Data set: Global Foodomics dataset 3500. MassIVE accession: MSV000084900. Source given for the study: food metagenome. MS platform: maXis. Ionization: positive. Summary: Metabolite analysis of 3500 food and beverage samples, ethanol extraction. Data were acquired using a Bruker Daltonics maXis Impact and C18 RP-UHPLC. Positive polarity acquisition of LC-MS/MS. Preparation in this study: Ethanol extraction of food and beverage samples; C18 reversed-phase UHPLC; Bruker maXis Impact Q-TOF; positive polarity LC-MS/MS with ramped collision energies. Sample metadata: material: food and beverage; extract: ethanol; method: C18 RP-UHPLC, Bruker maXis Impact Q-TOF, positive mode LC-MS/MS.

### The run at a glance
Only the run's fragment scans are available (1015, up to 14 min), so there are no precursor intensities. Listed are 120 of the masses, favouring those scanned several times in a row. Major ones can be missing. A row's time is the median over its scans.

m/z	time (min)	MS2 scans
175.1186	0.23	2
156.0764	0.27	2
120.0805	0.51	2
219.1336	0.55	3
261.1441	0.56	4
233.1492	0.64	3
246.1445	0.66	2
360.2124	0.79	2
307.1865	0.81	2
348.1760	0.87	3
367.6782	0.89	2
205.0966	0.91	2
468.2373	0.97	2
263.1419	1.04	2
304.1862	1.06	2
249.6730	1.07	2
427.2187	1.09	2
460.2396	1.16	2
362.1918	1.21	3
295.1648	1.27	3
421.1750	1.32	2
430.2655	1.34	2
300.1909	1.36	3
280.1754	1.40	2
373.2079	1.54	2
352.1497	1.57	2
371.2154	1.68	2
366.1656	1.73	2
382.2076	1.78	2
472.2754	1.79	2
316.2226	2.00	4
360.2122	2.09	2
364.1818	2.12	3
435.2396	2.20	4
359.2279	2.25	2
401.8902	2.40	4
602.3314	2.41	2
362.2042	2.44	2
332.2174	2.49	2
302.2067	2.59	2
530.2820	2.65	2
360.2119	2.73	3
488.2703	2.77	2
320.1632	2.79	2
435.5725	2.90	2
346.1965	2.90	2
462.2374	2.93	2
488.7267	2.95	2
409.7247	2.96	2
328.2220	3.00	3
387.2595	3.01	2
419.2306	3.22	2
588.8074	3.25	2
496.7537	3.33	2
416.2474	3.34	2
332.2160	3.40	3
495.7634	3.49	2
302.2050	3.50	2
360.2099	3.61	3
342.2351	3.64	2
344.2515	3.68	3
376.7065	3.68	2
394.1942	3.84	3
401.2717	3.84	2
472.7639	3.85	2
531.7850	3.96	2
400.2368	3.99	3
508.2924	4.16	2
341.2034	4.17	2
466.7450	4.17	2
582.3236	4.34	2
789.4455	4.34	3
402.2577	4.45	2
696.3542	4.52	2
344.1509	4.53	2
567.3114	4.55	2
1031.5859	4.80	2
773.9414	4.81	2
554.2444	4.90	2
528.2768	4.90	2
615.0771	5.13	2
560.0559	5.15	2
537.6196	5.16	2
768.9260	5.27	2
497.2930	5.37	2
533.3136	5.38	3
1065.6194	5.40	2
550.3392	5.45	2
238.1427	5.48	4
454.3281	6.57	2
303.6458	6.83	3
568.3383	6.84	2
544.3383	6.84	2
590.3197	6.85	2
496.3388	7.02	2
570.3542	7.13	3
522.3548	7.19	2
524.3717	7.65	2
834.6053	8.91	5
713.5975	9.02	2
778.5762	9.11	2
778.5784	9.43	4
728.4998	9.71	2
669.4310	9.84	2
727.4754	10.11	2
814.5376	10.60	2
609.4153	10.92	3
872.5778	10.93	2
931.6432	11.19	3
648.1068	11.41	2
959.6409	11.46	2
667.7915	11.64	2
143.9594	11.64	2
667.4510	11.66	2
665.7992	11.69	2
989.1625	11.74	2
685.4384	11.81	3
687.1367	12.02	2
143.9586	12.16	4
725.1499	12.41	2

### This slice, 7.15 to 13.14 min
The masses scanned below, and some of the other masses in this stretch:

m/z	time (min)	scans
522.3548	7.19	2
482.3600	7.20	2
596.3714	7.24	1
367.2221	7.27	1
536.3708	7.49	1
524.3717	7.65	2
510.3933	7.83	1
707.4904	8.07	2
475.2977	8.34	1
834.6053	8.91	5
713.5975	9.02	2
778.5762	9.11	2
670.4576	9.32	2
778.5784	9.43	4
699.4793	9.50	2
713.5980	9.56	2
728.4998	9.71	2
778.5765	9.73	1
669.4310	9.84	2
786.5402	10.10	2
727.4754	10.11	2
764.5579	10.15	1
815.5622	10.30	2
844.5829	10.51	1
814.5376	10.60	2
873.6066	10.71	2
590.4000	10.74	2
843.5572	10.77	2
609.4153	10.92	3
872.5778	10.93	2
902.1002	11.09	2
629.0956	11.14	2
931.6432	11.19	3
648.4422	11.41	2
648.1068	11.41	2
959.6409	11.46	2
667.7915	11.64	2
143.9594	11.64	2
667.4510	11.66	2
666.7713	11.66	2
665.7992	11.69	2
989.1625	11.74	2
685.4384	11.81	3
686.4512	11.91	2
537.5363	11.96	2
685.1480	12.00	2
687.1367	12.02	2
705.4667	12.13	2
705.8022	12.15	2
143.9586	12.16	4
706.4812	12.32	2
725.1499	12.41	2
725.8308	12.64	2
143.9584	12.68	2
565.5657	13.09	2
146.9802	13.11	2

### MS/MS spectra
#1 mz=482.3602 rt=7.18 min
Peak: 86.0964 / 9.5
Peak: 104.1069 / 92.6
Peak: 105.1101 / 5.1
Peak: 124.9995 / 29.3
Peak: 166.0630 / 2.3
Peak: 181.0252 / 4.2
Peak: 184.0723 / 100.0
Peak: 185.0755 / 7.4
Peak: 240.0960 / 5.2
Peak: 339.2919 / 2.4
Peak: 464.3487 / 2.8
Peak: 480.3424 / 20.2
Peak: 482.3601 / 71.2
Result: Probably LPC O-16:0, C24H52NO6P, as [M+H]+. (p = 0.75).
Peaks:
- 86.0964: C5H12N+
- 104.1069: C5H14NO+
- 124.9995: C2H6O4P+
- 181.0252: C5H10O5P+
- 184.0723: C5H15NO4P+
- 482.3601: C24H53NO6P+ (precursor)

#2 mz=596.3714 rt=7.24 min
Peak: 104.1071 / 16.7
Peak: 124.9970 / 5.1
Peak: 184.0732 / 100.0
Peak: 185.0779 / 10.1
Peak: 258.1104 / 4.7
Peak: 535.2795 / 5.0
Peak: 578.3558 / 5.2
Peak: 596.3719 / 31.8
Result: LPC 24:6, C32H54NO7P, [M+H]+; lysophosphatidylcholine by its class-specific fragments. Double-bond position and branching are not determined.
Peaks:
- 104.1071: C5H14NO+
- 184.0732: C5H15NO4P+
- 578.3558: C32H53NO6P+ (loss of H2O)
- 596.3719: C32H55NO7P+ (precursor)

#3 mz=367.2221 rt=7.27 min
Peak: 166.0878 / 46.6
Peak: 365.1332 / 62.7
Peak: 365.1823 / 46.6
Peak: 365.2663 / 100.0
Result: Best ion formula, uncertain: C22H32NaO3+. A better scan would help confirm this. Much of the strong signal is not assigned to this ion.

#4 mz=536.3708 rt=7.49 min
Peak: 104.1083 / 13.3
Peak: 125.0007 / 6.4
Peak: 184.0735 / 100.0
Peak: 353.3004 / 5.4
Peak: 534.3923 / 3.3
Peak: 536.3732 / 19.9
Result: A weak lead: LPC 19:1, C27H54NO7P, [M+H]+. A better scan would help confirm this. (p = 0.61).
Peaks:
- 184.0735: C5H15NO4P+
- 536.3732: C27H55NO7P+ (precursor)

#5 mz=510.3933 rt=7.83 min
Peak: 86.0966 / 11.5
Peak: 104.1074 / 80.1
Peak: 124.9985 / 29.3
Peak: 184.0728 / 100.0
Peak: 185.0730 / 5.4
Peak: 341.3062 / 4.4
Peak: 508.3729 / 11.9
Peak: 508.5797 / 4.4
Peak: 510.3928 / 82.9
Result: Probably LPC O-18:0, C26H56NO6P, as [M+H]+. (p = 0.77).
Peaks:
- 86.0966: C5H12N+
- 104.1074: C5H14NO+
- 124.9985: C2H6O4P+
- 184.0728: C5H15NO4P+
- 510.3928: C26H57NO6P+ (precursor)

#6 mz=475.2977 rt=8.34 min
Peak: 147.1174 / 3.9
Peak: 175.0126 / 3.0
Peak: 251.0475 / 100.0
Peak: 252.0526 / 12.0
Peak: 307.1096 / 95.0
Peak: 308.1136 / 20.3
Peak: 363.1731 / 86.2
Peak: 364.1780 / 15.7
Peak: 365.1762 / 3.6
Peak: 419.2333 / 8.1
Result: C28H44O4P+; most likely C28H43O4P as [M+H]+. No structure assigned. (p = 0.90).
Peaks:
- 307.1096: C16H20O4P+ (loss of C12H24)
- 363.1731: C20H28O4P+ (loss of C8H16)
- 419.2333: C24H36O4P+ (loss of C4H8)

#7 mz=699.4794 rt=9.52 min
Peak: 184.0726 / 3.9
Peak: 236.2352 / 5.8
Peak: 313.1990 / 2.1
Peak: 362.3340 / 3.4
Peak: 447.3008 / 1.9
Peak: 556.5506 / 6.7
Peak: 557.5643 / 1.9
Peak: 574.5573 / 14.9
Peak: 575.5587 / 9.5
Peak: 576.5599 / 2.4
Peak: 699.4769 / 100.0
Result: Best ion formula, uncertain: C39H70O8P+. The selected precursor is its M+2 isotope peak.

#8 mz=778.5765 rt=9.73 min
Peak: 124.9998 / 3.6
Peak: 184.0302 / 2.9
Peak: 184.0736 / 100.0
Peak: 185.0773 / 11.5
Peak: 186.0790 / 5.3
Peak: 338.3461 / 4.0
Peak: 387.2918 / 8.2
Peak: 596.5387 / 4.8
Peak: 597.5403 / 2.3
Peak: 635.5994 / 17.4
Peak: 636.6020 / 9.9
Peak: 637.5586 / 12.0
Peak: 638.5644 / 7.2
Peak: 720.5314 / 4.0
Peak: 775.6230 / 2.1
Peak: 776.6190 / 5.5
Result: Best ion formula, uncertain: C45H81NO7P+. A better scan would help confirm this. (p = 0.73).
Peaks:
- 184.0736: C5H15NO4P+
- 596.5387: C40H70NO2+ (loss of C5H11O5P)
- 638.5644: C39H77NO3P+ (loss of C6H4O4)
- 720.5314: C42H75NO6P+ (loss of C3H6O)

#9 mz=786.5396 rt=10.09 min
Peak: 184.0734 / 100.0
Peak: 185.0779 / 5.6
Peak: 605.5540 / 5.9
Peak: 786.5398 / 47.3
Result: Best ion formula, uncertain: C46H77NO7P+. A better scan would help confirm this. (p = 0.66).
Peaks:
- 184.0734: C5H15NO4P+
- 786.5398: C46H77NO7P+ (precursor)

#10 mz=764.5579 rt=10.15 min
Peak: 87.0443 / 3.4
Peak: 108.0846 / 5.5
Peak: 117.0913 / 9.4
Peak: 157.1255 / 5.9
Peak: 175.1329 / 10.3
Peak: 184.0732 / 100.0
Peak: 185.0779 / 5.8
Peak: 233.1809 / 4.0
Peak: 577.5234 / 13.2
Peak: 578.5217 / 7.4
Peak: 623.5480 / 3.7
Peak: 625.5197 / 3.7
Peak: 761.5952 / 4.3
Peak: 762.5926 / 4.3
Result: Lipid: PC O-36:6 (C44H78NO7P, [M+H]+).
Peaks:
- 117.0913: C6H13O2+
- 175.1329: C9H19O3+
- 184.0732: C5H15NO4P+
- 577.5234: C40H67NO+•
- 578.5217: C33H73NO4P+ (loss of C11H6O3)

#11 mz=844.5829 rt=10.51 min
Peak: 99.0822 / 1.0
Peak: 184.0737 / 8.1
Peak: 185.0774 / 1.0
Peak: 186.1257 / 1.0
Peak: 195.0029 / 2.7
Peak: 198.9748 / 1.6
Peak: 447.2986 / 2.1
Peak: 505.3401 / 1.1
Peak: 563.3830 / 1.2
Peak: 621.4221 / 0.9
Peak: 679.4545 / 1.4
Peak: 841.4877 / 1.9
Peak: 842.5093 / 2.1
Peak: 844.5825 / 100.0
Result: Best ion formula, uncertain: C49H83NO8P+. (p = 0.68).
Peaks:
- 184.0737: C5H15NO4P+
- 447.2986: C27H44O3P+
- 505.3401: C30H50O4P+
- 563.3830: C33H56O5P+
- 844.5825: C49H83NO8P+ (precursor)

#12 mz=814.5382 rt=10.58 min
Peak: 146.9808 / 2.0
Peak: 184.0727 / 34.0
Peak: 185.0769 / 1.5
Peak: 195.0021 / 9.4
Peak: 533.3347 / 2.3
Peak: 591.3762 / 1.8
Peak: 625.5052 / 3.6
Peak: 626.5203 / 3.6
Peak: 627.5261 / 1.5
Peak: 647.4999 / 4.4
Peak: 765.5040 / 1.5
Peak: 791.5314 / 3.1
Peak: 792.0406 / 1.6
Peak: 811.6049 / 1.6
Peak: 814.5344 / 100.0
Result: Ion formula C47H77NO8P+; adduct and structure open. A better scan would help confirm this. (p = 0.96).
Peaks:
- 184.0727: C5H15NO4P+
- 533.3347: C31H50O5P+
- 591.3762: C34H56O6P+
- 814.5344: C47H77NO8P+ (precursor)

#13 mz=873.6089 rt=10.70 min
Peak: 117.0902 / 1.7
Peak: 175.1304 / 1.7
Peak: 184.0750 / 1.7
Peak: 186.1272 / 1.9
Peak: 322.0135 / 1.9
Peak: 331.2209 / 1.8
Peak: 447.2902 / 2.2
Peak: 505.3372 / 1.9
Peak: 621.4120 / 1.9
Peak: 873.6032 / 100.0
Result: Best ion formula, uncertain: C50H86N2O8P+. (p = 0.61).
Peaks:
- 117.0902: C6H13O2+
- 184.0750: C12H10NO+
- 186.1272: C13H16N+
- 331.2209: C16H31N2O5+
- 505.3372: C25H50N2O6P+
- 873.6032: C50H86N2O8P+ (precursor)

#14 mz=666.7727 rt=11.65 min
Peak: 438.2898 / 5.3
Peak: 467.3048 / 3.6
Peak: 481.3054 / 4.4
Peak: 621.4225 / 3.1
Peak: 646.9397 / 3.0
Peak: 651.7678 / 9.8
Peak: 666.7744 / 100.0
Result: Likely inorganic or metal-containing ion. A better scan would help confirm this. (p = 0.69)

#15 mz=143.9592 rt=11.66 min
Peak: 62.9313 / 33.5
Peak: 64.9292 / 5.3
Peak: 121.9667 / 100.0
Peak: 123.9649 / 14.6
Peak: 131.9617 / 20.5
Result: Likely inorganic or metal-containing ion. (p = 0.80)

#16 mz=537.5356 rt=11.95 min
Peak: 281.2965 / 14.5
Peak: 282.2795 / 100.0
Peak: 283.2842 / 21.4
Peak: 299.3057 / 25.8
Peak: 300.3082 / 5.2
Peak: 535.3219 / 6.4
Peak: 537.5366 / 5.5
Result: Tentatively N-[2-(hexadecanoylamino)ethyl]hexadecanamide, CCCCCCCCCCCCCCCC(=O)NCCNC(=O)CCCCCCCCCCCCCCC or a related isomer (C34H68N2O2, [M+H]+). (p = 0.68).
Peaks:
- 282.2795: C18H36NO+
- 299.3057: C18H39N2O+
- 537.5366: C34H69N2O2+ (precursor)

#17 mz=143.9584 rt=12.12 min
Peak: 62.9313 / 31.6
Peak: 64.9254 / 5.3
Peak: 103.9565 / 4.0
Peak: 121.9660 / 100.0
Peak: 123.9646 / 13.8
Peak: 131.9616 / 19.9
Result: Likely inorganic or metal-containing ion. (p = 0.80)

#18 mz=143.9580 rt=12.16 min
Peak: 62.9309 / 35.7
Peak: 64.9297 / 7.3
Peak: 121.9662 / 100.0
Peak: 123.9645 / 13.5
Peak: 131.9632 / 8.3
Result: Likely inorganic or metal-containing ion. (p = 0.80)

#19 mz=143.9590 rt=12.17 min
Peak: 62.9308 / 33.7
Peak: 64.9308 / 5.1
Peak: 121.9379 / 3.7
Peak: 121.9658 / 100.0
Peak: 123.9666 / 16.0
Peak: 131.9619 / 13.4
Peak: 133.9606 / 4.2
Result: Likely inorganic or metal-containing ion. (p = 0.80)

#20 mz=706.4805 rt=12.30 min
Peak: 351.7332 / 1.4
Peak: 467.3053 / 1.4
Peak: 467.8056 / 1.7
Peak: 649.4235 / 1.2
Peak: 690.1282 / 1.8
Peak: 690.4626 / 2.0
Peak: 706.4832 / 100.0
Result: Best ion formula, uncertain: C40H69NO7P+. A better scan would help confirm this.

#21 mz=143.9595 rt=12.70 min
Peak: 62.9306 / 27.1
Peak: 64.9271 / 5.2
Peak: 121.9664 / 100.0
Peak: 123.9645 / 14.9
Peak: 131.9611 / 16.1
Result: Likely inorganic or metal-containing ion. (p = 0.80)

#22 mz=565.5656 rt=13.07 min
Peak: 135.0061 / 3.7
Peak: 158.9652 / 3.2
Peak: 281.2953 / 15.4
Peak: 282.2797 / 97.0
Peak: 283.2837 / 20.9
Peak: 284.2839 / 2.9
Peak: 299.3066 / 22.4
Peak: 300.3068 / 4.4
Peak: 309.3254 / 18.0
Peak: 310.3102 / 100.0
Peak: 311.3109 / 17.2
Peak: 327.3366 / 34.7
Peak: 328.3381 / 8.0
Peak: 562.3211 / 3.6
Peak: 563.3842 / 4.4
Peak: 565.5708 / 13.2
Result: Tentatively N-[2-(hexadecanoylamino)ethyl]octadecanamide, CCCCCCCCCCCCCCCCCC(=O)NCCNC(=O)CCCCCCCCCCCCCCC or a related isomer (C36H72N2O2, [M+H]+). (p = 0.55). Likely class: Fatty Acyls.
Peaks:
- 281.2953: C18H37N2+
- 282.2797: C18H36NO+
- 299.3066: C18H39N2O+
- 309.3254: C20H41N2+
- 310.3102: C20H40NO+
- 327.3366: C20H43N2O+
- 565.5708: C36H73N2O2+ (precursor)

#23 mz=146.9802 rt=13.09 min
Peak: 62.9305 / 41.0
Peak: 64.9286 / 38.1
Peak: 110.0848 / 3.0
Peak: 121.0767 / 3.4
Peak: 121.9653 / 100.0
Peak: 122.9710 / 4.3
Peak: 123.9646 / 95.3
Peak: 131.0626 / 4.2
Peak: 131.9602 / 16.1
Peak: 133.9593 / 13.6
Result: Likely inorganic or metal-containing ion. (p = 0.80)

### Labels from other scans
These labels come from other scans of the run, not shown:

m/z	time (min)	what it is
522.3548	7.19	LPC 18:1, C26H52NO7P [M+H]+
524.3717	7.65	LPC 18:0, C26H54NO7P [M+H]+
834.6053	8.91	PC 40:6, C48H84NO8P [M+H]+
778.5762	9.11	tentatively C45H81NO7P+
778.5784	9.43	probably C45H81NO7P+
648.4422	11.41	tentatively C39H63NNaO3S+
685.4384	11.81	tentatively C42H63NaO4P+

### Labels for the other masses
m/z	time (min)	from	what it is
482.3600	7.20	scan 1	likely LPC O-16:0, C24H52NO6P [M+H]+
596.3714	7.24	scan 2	LPC 24:6, C32H54NO7P [M+H]+
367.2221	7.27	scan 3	tentatively C22H32NaO3+ (the spectrum may be mixed)
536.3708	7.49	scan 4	tentatively LPC 19:1, C27H54NO7P [M+H]+
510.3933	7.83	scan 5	likely LPC O-18:0, C26H56NO6P [M+H]+
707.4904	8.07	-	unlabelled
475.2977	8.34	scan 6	probably C28H43O4P [M+H]+
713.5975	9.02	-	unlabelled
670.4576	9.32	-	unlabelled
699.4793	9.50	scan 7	perhaps an isotope peak of C39H70O8P+
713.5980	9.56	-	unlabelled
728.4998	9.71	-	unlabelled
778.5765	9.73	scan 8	tentatively C45H81NO7P+
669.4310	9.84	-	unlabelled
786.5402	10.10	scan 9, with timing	tentatively C46H77NO7P+, though it may just be [M+Na]+ of the molecule that gives 764.5579 (PC O-36:6)
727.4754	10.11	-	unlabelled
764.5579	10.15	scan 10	PC O-36:6, C44H78NO7P [M+H]+
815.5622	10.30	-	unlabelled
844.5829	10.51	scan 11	tentatively C49H83NO8P+
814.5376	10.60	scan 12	probably C47H77NO8P+
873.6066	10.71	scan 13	tentatively C50H86N2O8P+
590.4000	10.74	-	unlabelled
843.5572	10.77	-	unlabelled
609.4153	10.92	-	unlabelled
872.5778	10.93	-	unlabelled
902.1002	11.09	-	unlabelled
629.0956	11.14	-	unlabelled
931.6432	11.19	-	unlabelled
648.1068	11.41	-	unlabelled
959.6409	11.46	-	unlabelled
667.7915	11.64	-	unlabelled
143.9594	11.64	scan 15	probably an inorganic or metal-containing ion
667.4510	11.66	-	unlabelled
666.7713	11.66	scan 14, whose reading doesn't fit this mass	unlabelled
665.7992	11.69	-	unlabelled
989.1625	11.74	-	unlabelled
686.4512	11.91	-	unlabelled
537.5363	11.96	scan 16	tentatively N-[2-(hexadecanoylamino)ethyl]hexadecanamide or an isomer, C34H68N2O2 [M+H]+, usually a lab contaminant
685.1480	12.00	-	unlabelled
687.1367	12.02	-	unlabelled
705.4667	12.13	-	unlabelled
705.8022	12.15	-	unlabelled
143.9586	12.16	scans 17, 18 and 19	probably an inorganic or metal-containing ion
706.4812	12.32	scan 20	tentatively C40H69NO7P+
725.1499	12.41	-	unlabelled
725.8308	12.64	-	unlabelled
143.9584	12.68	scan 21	probably an inorganic or metal-containing ion
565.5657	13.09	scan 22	tentatively N-[2-(hexadecanoylamino)ethyl]octadecanamide or an isomer, C36H72N2O2 [M+H]+, usually a lab contaminant
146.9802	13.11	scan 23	probably an inorganic or metal-containing ion